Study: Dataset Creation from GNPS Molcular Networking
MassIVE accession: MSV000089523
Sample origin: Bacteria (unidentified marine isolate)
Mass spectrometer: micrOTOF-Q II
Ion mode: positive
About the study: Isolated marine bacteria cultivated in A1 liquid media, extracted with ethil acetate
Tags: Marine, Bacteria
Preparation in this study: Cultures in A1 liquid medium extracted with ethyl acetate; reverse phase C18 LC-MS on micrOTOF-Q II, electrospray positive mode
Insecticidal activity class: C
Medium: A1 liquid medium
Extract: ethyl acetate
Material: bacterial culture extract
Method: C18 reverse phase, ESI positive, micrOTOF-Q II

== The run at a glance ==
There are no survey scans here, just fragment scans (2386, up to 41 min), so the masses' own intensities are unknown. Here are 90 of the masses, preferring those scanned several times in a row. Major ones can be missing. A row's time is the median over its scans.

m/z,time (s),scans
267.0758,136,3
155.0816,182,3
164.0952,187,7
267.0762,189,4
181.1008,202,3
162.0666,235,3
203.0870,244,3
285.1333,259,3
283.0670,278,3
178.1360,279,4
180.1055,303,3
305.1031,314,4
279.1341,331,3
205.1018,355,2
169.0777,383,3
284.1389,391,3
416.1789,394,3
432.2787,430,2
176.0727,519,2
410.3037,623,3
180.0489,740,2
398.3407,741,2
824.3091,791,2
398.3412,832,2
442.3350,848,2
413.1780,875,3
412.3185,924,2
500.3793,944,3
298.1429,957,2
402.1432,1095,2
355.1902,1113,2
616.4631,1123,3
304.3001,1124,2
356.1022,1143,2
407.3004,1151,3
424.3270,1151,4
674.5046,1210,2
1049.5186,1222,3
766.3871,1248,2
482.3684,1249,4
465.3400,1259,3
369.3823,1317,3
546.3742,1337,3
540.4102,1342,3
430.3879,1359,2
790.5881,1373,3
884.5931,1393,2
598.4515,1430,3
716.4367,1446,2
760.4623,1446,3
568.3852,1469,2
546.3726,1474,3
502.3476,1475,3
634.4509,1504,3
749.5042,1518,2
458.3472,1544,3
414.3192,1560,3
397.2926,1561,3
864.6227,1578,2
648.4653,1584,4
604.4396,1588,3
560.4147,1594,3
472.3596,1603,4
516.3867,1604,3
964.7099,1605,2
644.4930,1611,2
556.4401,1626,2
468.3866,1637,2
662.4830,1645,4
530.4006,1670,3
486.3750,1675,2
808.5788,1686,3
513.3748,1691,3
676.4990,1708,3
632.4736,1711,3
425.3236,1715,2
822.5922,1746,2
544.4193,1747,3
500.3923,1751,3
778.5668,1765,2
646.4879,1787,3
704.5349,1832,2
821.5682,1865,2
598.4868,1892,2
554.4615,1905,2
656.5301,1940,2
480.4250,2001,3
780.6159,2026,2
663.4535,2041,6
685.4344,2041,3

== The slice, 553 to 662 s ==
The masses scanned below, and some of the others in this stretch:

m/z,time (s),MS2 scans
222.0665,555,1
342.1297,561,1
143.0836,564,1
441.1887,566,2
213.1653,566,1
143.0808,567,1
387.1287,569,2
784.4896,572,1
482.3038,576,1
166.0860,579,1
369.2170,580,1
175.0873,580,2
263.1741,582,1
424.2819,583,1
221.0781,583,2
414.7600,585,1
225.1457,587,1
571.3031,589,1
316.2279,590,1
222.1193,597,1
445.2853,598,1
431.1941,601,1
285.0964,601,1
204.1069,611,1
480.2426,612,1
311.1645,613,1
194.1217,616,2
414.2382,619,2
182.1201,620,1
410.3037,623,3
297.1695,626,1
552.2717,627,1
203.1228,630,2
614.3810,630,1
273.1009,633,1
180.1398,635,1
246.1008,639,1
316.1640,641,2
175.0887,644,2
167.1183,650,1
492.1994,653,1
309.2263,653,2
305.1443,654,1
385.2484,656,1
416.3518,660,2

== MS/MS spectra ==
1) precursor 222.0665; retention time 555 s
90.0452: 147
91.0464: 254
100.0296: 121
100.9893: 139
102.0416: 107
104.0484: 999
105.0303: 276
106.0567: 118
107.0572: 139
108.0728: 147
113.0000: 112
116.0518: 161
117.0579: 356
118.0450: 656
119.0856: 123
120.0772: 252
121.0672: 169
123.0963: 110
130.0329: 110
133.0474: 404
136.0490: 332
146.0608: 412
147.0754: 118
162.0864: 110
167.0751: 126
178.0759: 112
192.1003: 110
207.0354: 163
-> Neutral losses: CO2 to 178.0759. No formula scored well. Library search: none.

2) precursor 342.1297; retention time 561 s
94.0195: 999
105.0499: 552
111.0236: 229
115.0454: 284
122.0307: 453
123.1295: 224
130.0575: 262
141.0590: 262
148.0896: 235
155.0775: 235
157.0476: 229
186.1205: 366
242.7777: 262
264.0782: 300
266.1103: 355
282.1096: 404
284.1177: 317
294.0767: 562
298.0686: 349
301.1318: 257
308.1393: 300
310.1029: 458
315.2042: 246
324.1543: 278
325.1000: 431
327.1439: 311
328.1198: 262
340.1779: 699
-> Neutral losses: NH3 to 325.1000, CH4O to 310.1029, H2S to 308.1393, C2H4O2 to 282.1096. No formula scored well. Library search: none.

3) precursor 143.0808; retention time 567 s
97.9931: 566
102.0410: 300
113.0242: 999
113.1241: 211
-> Ion formula probably C6H11N2O2+. Some main peaks are unassigned, so the spectrum may be mixed.

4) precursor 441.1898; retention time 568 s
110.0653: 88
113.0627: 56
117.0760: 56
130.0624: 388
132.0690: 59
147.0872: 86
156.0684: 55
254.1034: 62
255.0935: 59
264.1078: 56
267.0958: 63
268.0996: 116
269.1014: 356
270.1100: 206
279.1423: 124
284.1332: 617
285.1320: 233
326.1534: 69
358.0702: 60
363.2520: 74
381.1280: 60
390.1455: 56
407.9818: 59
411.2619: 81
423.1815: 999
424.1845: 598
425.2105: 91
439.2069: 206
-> Tentative formulas, best first: C24H26N4NaO3+, score 0.09. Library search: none.

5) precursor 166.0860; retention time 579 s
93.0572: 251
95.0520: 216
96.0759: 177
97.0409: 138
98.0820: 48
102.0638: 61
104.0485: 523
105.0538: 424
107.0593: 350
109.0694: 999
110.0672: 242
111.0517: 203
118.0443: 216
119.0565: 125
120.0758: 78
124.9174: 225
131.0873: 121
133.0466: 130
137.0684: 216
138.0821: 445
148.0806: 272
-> Ion formula probably C9H12NO2+. Some main peaks are unassigned, so the spectrum may be mixed.

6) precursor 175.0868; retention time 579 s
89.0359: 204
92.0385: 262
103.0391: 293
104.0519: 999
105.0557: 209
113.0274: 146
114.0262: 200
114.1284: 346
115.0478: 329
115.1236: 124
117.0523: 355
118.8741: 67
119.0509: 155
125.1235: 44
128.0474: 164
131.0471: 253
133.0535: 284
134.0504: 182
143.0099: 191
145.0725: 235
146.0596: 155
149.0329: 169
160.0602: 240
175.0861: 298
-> No formula scored well. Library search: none.

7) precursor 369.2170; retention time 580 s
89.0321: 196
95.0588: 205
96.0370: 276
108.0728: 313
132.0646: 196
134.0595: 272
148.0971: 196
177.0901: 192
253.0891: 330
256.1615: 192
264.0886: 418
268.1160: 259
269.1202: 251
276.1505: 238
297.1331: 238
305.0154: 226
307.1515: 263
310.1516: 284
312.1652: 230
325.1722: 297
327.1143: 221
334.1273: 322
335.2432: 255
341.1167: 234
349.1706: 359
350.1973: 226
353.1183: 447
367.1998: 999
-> By mass alone: 132.0646 C5H10NO3+. No formula scored well. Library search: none.

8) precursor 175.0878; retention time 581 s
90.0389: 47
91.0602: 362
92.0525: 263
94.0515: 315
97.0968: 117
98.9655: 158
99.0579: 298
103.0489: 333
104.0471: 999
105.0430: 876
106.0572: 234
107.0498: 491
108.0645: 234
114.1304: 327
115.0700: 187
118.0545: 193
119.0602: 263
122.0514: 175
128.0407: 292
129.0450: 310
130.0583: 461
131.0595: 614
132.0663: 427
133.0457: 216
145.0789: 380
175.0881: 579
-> Neutral losses: C2H6O to 129.0450. No formula scored well. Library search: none.

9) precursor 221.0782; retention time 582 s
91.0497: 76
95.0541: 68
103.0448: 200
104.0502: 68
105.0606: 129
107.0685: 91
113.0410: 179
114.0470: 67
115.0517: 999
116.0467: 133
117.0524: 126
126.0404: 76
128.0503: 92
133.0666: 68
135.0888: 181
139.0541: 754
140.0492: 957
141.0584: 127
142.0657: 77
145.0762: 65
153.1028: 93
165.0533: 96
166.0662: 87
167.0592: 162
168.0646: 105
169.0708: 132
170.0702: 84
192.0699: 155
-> By mass alone: 117.0524 C5H9O3+, 107.0685 C4H11O3+. No formula scored well. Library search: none.

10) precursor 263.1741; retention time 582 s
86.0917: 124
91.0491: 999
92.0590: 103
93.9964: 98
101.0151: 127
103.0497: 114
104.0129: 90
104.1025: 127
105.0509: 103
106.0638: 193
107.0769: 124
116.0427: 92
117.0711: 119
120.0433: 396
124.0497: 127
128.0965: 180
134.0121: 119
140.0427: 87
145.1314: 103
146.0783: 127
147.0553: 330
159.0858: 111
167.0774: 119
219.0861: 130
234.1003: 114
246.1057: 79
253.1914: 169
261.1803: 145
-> Tentative formulas, best first: C15H23N2O2+, score 0.21. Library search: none.

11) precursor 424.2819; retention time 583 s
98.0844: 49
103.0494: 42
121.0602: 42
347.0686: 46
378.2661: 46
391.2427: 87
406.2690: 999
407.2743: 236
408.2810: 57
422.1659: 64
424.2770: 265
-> Neutral losses: H2O to 406.2690. Tentative formulas, best first: C22H38N3O5+, score 0.47. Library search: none.

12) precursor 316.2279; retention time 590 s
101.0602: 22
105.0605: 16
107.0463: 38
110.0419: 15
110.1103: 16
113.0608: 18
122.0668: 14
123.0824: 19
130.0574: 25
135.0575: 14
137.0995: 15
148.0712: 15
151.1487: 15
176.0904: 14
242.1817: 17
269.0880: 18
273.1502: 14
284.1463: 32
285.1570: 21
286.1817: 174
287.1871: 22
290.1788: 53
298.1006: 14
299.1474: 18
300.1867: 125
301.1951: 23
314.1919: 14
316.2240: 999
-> Ion formula probably C20H30NO2+.

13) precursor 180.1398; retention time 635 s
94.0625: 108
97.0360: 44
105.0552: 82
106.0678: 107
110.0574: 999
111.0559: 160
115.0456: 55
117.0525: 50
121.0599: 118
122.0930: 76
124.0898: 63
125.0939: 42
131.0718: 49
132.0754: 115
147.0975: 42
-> No formula scored well. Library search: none.

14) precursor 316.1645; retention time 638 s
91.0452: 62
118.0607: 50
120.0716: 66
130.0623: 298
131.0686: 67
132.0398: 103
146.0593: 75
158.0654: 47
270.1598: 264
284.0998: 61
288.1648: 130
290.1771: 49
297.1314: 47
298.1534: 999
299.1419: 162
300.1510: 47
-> C17H22N3O3+; most likely C17H21N3O3 as [M+H]+. No structure assigned. (p = 0.84).
Peaks:
298.1534 = C17H20N3O2+ (H2O lost)
270.1598 = C16H20N3O+ (CH2O2 lost)
146.0593 = C9H8NO+
132.0398 = C3H6N3O3+
118.0607 = C3H8N3O2+
Chance of each structure for C17H21N3O3 [M+H]+:
CC(C)CC1NC(=O)C2CC3(O)c4ccccc4NC3N2C1=O 0.15
something else 0.85

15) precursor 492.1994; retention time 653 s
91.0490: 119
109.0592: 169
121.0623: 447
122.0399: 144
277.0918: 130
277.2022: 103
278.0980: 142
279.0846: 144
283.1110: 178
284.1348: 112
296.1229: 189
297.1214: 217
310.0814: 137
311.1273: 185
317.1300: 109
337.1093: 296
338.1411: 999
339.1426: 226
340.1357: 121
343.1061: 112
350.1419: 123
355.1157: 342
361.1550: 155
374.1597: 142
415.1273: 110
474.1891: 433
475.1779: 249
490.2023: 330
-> Neutral losses: H2O to 474.1891. Tentative formulas, best first: C28H30NO7+, score 0.80. Under C28H30NO7+: peaks explained: 475.1779 C28H27O7+, 474.1891 C28H28NO6+, 374.1597 C20H24NO6+, 361.1550 C27H21O+, 355.1157 C20H19O6+, 343.1061 C26H15O+, 340.1357 C16H22NO7+, 338.1411 C20H20NO4+, 337.1093 C20H17O5+, 317.1300 C25H17+, 311.1273 C19H19O4+, 283.1110 C21H15O+, 279.0846 C14H15O6+, 278.0980 C14H16NO5+, 121.0623 C8H9O+. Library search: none.

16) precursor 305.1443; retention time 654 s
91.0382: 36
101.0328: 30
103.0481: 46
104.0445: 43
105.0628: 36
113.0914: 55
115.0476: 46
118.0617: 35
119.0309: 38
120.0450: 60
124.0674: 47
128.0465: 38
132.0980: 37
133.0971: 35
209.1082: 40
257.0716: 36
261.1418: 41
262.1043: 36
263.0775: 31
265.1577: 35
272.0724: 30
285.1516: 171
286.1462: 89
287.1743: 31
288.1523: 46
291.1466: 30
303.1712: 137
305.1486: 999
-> By mass alone: 103.0481 C3H7N2O2+, 91.0382 C3H7O3+. No formula scored well. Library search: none.

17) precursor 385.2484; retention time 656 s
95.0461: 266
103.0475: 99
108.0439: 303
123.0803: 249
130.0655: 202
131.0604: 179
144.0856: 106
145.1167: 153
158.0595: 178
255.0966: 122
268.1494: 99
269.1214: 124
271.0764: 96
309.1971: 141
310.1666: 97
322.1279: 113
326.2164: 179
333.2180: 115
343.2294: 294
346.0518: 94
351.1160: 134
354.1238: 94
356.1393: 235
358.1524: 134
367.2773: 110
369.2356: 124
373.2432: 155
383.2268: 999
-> No formula scored well. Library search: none.

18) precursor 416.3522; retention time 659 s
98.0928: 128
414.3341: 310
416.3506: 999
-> Composition C27H46NO2+; not identified further.

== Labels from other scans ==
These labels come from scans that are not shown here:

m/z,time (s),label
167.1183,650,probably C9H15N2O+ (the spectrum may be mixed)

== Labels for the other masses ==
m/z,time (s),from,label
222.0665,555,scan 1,unlabelled
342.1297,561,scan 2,unlabelled
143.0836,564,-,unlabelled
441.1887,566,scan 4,unlabelled
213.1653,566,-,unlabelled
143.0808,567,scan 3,tentatively C6H11N2O2+ (the spectrum may be mixed)
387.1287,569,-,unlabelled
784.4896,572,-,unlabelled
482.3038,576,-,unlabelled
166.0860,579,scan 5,tentatively C9H12NO2+ (the spectrum may be mixed)
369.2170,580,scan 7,unlabelled
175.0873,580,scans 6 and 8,unlabelled
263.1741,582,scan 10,unlabelled
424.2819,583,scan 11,unlabelled
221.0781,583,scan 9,unlabelled
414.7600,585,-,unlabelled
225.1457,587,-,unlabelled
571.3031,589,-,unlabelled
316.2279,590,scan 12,tentatively C20H30NO2+
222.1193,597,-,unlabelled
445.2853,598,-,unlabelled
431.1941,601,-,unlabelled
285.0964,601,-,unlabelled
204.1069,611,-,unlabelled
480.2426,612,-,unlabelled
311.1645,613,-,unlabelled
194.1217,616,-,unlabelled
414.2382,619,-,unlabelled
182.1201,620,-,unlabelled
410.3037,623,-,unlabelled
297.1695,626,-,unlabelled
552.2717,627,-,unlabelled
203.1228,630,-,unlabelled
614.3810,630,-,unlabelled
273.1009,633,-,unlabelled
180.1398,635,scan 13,unlabelled
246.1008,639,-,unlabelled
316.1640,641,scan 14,probably C17H21N3O3 [M+H]+
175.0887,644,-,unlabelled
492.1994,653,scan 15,unlabelled
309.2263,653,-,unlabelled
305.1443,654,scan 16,unlabelled
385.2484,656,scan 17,unlabelled
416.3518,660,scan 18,probably C27H46NO2+